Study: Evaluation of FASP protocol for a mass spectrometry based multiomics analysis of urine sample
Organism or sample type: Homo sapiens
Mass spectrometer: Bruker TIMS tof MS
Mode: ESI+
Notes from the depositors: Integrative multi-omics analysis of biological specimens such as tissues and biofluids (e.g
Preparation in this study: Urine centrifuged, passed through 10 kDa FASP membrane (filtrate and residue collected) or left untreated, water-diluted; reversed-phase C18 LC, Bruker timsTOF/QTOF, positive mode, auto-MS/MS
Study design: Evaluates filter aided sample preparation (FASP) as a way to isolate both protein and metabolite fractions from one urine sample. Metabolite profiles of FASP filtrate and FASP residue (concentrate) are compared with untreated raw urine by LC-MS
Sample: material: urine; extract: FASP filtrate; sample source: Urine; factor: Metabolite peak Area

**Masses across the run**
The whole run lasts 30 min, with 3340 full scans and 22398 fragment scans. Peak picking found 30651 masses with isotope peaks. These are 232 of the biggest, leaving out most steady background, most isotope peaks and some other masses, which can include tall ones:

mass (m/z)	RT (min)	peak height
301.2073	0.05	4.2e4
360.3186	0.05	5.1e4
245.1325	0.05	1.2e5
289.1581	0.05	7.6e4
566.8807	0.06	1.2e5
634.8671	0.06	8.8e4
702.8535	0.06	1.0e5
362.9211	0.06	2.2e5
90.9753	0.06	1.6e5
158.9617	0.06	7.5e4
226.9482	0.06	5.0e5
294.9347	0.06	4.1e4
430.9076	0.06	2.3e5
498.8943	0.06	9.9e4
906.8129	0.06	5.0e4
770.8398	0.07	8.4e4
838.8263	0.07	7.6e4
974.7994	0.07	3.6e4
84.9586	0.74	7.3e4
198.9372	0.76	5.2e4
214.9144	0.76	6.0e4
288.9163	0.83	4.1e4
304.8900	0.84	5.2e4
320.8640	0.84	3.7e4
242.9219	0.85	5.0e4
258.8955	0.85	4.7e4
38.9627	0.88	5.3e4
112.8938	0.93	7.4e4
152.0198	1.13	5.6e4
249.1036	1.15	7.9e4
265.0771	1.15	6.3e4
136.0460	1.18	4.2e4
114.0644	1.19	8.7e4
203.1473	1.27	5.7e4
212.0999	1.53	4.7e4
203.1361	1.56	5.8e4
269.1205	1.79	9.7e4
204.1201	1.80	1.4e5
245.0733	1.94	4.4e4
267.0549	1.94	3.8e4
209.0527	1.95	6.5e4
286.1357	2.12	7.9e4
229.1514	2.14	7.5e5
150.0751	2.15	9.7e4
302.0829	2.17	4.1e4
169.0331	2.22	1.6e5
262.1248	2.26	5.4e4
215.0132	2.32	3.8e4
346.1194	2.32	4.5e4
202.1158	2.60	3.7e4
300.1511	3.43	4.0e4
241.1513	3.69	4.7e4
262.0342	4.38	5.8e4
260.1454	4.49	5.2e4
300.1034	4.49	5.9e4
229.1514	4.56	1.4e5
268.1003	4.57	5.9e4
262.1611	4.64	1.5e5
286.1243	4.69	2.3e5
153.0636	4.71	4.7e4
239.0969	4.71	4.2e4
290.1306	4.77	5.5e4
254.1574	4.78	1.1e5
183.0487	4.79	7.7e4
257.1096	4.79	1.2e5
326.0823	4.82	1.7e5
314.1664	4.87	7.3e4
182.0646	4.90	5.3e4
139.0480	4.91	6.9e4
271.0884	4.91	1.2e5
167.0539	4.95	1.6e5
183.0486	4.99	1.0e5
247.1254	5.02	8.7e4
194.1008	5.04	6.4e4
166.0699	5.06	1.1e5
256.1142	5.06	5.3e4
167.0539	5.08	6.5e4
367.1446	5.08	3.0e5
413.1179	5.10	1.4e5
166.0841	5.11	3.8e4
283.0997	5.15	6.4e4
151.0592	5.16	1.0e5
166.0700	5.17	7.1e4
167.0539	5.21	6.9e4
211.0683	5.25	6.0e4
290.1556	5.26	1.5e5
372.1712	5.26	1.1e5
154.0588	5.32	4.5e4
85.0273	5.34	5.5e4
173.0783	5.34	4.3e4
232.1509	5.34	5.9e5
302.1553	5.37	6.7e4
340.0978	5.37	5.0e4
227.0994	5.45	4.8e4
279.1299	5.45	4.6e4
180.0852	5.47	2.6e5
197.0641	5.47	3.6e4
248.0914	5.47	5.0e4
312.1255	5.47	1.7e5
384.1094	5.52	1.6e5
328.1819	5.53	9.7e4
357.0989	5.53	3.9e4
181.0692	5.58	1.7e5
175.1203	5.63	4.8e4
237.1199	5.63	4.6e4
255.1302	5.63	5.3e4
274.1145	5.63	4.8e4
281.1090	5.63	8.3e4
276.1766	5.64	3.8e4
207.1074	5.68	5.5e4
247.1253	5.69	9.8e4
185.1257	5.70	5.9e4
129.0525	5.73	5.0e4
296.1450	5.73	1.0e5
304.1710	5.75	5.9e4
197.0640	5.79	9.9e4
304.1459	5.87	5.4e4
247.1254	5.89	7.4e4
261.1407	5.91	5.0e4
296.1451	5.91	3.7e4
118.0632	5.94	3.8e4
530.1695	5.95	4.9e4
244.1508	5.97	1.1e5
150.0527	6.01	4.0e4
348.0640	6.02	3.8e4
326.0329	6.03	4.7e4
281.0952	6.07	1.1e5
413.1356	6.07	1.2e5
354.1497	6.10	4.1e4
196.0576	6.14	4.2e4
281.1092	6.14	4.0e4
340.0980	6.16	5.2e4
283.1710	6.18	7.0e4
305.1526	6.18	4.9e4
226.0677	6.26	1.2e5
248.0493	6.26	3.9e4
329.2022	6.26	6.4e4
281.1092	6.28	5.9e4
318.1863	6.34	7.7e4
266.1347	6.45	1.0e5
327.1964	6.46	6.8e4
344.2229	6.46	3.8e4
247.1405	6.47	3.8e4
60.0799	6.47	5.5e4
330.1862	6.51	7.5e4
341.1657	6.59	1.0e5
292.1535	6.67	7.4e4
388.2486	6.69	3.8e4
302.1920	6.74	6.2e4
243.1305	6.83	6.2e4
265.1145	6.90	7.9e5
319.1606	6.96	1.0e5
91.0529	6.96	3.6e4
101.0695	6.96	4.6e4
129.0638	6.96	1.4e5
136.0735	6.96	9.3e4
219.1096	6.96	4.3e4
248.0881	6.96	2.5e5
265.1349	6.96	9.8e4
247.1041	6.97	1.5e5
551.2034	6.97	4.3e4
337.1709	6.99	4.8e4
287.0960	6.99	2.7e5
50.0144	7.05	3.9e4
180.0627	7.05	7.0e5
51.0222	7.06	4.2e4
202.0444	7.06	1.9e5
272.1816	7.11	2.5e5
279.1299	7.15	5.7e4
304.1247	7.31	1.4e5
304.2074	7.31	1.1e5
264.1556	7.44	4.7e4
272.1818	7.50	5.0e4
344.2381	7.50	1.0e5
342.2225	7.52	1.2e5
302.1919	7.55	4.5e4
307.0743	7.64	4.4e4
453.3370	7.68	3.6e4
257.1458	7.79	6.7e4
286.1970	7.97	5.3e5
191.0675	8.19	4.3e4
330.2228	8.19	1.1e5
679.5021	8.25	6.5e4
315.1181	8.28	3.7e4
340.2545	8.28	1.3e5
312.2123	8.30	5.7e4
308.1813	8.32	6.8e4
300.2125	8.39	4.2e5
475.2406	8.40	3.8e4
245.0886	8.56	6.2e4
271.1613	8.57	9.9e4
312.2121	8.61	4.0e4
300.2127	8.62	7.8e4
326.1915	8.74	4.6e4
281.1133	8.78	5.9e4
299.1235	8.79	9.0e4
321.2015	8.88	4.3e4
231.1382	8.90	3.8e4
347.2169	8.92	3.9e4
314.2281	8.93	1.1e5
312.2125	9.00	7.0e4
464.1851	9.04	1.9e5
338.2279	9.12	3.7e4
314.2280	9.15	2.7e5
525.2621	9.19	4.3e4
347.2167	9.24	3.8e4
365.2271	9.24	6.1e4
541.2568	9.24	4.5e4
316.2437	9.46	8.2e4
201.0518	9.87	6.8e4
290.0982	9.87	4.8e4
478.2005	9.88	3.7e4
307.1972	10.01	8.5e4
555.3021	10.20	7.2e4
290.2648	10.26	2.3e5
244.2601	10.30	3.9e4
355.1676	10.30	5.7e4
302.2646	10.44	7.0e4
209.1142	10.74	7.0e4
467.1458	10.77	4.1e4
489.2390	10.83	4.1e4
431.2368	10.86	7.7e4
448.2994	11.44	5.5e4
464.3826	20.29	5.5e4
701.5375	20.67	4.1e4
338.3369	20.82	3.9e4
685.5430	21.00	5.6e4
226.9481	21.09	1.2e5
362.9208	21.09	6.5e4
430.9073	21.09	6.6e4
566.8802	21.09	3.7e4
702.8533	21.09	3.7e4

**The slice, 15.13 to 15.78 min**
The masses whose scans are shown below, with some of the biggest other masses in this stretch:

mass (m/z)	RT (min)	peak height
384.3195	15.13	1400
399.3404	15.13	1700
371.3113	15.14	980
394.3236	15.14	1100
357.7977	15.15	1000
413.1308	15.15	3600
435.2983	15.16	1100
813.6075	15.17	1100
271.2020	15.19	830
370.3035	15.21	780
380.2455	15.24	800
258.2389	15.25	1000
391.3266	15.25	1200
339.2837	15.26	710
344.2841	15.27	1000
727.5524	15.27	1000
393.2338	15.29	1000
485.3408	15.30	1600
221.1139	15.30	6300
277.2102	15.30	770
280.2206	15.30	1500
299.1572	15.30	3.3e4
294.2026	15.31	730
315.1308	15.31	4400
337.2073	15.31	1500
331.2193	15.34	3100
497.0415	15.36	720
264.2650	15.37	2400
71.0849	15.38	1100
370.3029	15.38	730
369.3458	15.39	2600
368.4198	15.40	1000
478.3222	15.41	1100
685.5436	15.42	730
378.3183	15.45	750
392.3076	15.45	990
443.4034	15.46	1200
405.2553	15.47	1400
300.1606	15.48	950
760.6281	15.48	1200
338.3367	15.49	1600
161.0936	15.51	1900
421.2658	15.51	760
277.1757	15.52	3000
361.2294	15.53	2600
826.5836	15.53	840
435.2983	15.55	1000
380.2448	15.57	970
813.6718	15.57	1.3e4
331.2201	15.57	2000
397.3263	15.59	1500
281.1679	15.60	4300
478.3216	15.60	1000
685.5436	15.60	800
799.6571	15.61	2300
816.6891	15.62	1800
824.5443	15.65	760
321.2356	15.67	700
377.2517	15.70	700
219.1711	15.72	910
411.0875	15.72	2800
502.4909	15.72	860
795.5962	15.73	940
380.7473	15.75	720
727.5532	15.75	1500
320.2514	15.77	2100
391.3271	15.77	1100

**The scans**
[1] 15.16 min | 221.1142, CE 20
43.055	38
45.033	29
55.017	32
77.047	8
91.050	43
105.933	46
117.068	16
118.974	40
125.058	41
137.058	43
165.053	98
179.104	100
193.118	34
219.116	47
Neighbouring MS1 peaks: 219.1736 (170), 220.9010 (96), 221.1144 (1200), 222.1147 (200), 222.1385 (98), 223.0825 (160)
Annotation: Composition C13H17O3+; not identified further. This scan alone may not settle the call. Confidence 0.97.
Possible structures for C13H16O3 [M+H]+ (probability):
  pibecarb, CC(C)(C)C(=O)OCC(=O)c1ccccc1: 25%
  not listed: 75%
Peak assignments:
  179.104: C11H15O2+ loss of C2H2O
  165.053: C9H9O3+ loss of C4H8
  137.058: C8H9O2+ loss of C5H8O
  125.058: C7H9O2+ loss of C6H8O
  117.068: C9H9+
  55.017: C3H3O+
  45.033: C2H5O+
  43.055: C3H7+

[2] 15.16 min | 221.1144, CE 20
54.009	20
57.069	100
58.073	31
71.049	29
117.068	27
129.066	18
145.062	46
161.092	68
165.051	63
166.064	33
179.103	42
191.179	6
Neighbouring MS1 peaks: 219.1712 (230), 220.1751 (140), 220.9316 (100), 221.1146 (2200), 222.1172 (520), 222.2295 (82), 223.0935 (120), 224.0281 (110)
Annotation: Composition C13H17O3+; not identified further. This scan alone may not settle the call. Much of the strong signal is not assigned to this ion.

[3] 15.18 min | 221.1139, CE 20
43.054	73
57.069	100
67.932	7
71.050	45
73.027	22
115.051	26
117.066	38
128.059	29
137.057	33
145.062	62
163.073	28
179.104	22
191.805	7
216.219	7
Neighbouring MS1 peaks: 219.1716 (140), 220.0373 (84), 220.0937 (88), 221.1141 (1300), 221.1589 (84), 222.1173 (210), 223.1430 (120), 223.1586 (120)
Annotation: Composition C13H17O3+; not identified further. This scan alone may not settle the call. Confidence 0.96.
Possible structures for C13H16O3 [M+H]+ (probability):
  pibecarb, CC(C)(C)C(=O)OCC(=O)c1ccccc1: 25%
  not listed: 75%
Peak assignments:
  179.104: C11H15O2+ loss of C2H2O
  163.073: C10H11O2+ loss of C3H6O
  145.062: C10H9O+ loss of C3H8O2
  73.027: C3H5O2+
  71.050: C4H7O+
  57.069: C4H9+
  43.054: C3H7+

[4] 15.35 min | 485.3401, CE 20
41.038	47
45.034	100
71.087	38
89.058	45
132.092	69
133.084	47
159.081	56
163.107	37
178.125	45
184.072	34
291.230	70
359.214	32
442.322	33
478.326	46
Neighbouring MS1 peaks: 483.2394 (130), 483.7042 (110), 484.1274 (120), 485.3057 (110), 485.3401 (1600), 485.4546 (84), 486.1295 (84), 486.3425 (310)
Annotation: Low-mass fragments fit 89.058 C4H9O2+, 45.034 C2H5O+, 41.038 C3H5+. Possible markers: 89.058 (polyethylene glycol unit).

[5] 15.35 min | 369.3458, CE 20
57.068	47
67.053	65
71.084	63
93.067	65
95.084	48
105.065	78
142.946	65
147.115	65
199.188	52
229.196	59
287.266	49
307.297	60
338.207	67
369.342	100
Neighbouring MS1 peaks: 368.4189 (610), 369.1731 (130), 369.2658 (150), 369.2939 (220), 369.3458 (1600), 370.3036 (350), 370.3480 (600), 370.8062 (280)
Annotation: Low-mass fragments fit 71.084 C5H11+, 57.068 C4H9+.

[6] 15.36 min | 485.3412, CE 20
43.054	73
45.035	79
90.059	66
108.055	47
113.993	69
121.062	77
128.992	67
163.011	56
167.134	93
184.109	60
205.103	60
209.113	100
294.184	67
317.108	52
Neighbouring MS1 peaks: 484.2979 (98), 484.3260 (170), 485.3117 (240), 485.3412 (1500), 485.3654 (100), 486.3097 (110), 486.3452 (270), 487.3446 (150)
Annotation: Low-mass fragments fit 45.035 C2H5O+, 43.054 C3H7+.

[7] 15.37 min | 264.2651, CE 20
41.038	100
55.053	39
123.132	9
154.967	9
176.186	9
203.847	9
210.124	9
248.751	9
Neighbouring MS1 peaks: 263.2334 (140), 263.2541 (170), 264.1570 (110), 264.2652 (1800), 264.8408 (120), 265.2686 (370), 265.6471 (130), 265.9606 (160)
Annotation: Low-mass fragments fit 55.053 C4H7+, 41.038 C3H5+. Tentative formulas, best first: C18H34N+, score 0.46.

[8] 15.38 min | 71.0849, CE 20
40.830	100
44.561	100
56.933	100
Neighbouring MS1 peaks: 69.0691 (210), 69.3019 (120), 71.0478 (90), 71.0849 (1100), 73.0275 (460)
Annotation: Tentative composition C5H11+. May be an in-source fragment. Much of the strong signal is not assigned to this ion.

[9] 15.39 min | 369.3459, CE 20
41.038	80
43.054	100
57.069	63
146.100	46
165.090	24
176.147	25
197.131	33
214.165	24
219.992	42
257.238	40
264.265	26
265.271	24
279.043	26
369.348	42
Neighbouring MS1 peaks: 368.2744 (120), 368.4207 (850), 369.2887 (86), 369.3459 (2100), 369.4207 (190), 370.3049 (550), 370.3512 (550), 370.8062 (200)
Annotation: Low-mass fragments fit 57.069 C4H9+, 43.054 C3H7+, 41.038 C3H5+. Tentative formulas, best first: C27H45+, score 0.18; C22H45N2O2+, score 0.18.

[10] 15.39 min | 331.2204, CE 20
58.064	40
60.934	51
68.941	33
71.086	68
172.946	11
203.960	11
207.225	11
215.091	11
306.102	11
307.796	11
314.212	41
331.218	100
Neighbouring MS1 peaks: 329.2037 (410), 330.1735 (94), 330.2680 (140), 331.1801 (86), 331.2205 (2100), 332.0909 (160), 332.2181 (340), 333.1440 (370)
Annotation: Low-mass fragments fit 71.086 C5H11+, 58.064 C3H8N+.

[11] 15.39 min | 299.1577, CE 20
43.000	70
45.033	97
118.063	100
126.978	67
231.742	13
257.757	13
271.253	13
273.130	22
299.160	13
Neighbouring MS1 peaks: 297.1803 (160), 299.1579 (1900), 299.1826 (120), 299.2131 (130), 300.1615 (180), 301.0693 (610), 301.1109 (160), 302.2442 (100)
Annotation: Tentative composition C17H24NaO3+. This ion alone may not settle the call. Confidence 0.69.
Peak assignments:
  299.160: precursor
  45.033: C2H5O+

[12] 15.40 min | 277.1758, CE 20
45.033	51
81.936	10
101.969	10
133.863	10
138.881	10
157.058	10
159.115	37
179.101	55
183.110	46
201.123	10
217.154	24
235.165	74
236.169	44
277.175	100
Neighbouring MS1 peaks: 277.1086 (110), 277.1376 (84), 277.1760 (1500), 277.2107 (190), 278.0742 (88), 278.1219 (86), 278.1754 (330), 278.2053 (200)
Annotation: Tentative composition C17H25O3+. This scan alone may not settle the call.

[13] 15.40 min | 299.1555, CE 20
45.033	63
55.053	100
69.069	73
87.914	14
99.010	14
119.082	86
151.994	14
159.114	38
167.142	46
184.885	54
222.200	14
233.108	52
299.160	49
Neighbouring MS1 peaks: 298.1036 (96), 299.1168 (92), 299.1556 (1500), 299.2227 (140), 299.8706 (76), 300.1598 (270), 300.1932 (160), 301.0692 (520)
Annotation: Low-mass fragments fit 69.069 C5H9+, 55.053 C4H7+, 45.033 C2H5O+.

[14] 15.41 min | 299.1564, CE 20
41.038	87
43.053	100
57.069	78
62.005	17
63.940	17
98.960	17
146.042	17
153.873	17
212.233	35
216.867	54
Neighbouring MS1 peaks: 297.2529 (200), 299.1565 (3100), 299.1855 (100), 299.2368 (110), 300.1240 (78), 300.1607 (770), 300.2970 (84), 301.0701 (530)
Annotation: Tentative composition C17H24NaO3+. This ion alone may not settle the call. Confidence 0.61.
Peak assignments:
  57.069: C4H9+
  43.053: C3H7+
  41.038: C3H5+

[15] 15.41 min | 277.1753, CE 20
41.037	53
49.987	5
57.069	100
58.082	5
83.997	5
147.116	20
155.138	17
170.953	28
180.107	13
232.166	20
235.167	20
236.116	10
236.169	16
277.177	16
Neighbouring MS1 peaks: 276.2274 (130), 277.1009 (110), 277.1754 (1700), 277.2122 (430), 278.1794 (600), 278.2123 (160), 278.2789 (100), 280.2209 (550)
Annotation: Tentative composition C17H25O3+. This scan alone may not settle the call. Confidence 0.70.
Peak assignments:
  277.177: precursor
  235.167: C15H23O2+ loss of C2H2O
  147.116: C11H15+
  57.069: C4H9+
  41.037: C3H5+

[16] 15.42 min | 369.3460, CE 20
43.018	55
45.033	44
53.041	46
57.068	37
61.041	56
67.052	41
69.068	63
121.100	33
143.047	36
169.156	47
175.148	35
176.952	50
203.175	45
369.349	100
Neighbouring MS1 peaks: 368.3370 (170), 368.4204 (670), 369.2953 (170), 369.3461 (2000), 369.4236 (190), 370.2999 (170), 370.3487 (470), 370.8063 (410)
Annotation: Low-mass fragments fit 69.068 C5H9+, 57.068 C4H9+, 45.033 C2H5O+, 43.018 C2H3O+. Tentative formulas, best first: C22H45N2O2+, score 0.42.

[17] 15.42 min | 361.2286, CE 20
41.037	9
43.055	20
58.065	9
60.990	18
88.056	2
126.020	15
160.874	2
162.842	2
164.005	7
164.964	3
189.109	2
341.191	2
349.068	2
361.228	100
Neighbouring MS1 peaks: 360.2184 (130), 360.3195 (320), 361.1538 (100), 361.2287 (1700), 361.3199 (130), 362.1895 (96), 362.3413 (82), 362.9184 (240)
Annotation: Low-mass fragments fit 58.065 C3H8N+, 43.055 C3H7+, 41.037 C3H5+.

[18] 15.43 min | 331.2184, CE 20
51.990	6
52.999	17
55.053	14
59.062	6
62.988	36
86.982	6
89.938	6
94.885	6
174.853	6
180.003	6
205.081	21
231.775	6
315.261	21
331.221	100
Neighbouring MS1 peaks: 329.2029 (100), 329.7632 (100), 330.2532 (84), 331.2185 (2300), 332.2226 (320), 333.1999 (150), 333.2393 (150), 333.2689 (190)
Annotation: Low-mass fragments fit 59.062 C2H7N2+, 55.053 C4H7+.

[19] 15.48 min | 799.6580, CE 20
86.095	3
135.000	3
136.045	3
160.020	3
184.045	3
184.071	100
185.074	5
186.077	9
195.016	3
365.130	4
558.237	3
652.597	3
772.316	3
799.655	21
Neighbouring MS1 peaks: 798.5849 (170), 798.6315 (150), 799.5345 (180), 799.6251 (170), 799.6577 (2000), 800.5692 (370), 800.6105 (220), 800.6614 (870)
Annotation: [M+H]+ of SM 41:2;O2, C46H91N2O6P. Confidence 0.92.
Peak assignments:
  184.071: C5H15NO4P+

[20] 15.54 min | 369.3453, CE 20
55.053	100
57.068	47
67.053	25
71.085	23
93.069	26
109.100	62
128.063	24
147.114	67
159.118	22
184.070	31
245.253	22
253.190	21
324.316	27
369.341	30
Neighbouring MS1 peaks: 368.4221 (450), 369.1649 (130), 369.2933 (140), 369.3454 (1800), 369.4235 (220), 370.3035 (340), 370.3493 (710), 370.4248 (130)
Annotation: Tentative formulas, best first: C22H45N2O2+, score 0.64. If right, neutral C22H44N2O2, [M+H]+. If C22H45N2O2+: assigned product ions: 159.118 C12H15+, 147.114 C6H15N2O2+, 109.100 C8H13+, 93.069 C7H9+, 71.085 C5H11+, 67.053 C5H7+, 57.068 C4H9+, 55.053 C4H7+.

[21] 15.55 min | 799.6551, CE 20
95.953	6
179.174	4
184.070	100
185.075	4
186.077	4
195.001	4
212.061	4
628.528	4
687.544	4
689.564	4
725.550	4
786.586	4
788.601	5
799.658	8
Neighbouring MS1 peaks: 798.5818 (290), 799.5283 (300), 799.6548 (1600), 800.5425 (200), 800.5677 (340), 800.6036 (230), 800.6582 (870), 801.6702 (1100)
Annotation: Composition C46H92N2O6P+; not identified further. This scan alone may not settle the call.

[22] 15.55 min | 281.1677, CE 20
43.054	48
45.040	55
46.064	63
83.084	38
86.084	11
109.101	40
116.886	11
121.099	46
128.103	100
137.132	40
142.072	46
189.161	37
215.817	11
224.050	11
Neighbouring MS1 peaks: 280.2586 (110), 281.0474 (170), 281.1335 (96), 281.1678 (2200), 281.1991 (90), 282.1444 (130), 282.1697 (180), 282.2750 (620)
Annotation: Low-mass fragments fit 109.101 C8H13+, 83.084 C6H11+, 46.064 C2H8N+, 43.054 C3H7+.

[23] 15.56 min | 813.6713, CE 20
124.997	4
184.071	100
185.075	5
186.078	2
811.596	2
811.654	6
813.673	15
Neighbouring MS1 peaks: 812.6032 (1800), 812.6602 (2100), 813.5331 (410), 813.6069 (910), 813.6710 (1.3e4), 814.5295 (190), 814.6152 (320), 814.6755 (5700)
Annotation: [M+H]+ of SM 42:2;O2, C47H93N2O6P. Confidence 0.91.
Peak assignments:
  813.673: precursor
  184.071: C5H15NO4P+
  124.997: C4HN2O3+

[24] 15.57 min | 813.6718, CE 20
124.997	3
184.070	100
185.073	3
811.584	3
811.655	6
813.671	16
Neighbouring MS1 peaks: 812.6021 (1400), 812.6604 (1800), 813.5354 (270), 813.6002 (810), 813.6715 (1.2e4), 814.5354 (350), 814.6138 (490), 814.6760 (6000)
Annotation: [M+H]+ of SM 42:2;O2, C47H93N2O6P. Confidence 0.91.
Peak assignments:
  813.671: precursor
  184.070: C5H15NO4P+

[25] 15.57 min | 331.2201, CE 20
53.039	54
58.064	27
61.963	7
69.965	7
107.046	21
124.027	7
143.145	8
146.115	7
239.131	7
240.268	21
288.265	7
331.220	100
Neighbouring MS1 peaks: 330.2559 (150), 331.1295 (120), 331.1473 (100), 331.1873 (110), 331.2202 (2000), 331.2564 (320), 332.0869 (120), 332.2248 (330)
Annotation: Low-mass fragments fit 58.064 C3H8N+, 53.039 C4H5+.

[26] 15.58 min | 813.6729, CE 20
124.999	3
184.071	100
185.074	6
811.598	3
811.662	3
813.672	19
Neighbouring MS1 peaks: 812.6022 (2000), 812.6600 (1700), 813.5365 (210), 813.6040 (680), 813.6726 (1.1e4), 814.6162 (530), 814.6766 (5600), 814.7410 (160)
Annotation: Likely the lipid SM 42:2;O2 (C47H93N2O6P, [M+H]+). This scan alone may not settle the call. Confidence 0.87.
Peak assignments:
  813.672: precursor
  184.071: C5H15NO4P+

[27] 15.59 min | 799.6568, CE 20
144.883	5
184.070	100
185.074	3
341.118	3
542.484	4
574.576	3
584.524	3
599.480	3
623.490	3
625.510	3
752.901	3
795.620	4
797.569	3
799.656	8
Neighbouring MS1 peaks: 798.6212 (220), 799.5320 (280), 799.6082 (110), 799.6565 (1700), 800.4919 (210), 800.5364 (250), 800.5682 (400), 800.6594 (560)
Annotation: Tentative composition C46H92N2O6P+. Confidence 0.58.
Peak assignments:
  799.656: precursor
  184.070: C5H15NO4P+

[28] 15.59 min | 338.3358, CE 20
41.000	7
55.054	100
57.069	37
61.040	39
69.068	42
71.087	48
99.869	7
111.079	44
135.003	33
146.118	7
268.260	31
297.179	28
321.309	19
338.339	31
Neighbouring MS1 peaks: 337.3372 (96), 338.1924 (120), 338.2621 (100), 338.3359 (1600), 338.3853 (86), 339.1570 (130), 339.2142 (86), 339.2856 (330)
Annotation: Tentative composition C22H44NO+. This scan alone may not settle the call. Confidence 0.67.
Peak assignments:
  338.339: precursor
  268.260: C17H34NO+ loss of C5H10
  111.079: C7H11O+
  71.087: C5H11+
  69.068: C5H9+
  57.069: C4H9+
  55.054: C4H7+

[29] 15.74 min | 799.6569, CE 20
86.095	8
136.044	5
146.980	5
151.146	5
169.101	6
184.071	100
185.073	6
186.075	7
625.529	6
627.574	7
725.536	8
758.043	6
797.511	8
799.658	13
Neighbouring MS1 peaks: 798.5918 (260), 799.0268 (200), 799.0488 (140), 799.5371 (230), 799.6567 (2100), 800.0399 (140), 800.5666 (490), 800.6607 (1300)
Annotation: A weak lead: SM 41:2;O2, C46H91N2O6P, [M+H]+. Confidence 0.58.
Peak assignments:
  799.658: precursor
  184.071: C5H15NO4P+
  169.101: C13H13+
  151.146: C11H19+
  86.095: C5H12N+

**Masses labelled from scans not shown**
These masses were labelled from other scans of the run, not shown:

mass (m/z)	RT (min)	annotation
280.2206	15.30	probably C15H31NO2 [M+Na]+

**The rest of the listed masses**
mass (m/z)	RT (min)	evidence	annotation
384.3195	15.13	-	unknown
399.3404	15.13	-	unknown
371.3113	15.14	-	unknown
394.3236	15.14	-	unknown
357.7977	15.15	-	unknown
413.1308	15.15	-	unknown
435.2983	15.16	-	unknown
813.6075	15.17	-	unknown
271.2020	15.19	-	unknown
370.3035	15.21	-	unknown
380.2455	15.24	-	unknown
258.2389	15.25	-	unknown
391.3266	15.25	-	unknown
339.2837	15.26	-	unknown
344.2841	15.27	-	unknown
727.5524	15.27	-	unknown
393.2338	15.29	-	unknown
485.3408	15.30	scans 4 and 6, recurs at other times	unknown (perhaps background, or a peak's tail)
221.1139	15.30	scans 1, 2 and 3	probably C13H17O3+
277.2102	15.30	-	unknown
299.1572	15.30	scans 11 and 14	tentatively C17H24NaO3+, which with 294.2026 and 315.1308 fits [M+Na]+ of C17H24O3
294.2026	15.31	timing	probably [M+NH4]+ of the molecule that gives 299.1572 (tentatively C17H24O3)
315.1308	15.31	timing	probably [M+K]+ of the molecule that gives 299.1572 (tentatively C17H24O3)
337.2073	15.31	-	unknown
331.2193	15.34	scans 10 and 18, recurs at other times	unknown (perhaps background, or a peak's tail)
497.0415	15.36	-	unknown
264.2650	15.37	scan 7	unknown
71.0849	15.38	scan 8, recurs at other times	tentatively C5H11+ (the spectrum may be mixed) (perhaps background, or a peak's tail)
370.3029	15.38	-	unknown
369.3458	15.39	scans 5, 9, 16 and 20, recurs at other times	unknown (perhaps background, or a peak's tail)
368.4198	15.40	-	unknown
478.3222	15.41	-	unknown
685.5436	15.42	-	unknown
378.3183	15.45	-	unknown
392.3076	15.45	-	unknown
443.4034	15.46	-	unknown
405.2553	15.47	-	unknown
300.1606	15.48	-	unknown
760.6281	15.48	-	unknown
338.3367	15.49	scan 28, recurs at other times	tentatively C22H44NO+ (perhaps background, or a peak's tail)
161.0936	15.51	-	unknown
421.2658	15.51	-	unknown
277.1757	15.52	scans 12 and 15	tentatively C17H25O3+
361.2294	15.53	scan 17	unknown
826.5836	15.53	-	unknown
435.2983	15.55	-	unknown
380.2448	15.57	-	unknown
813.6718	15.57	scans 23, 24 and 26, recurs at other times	SM 42:2;O2, C47H93N2O6P [M+H]+ (perhaps background, or a peak's tail)
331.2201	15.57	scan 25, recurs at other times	unknown (perhaps background, or a peak's tail)
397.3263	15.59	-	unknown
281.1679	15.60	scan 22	unknown
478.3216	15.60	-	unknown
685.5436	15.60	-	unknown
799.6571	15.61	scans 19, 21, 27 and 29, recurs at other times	SM 41:2;O2, C46H91N2O6P [M+H]+ (perhaps background, or a peak's tail)
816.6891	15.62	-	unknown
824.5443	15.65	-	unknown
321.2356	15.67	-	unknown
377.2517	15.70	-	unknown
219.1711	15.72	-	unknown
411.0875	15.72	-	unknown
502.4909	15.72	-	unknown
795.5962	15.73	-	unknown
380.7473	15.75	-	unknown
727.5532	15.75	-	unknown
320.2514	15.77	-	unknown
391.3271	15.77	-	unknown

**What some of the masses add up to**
- At 15.30 min, 3 masses probably come from one molecule, C17H24O3: 299.1572 [M+Na]+, 294.2026 [M+NH4]+ and 315.1308 [M+K]+.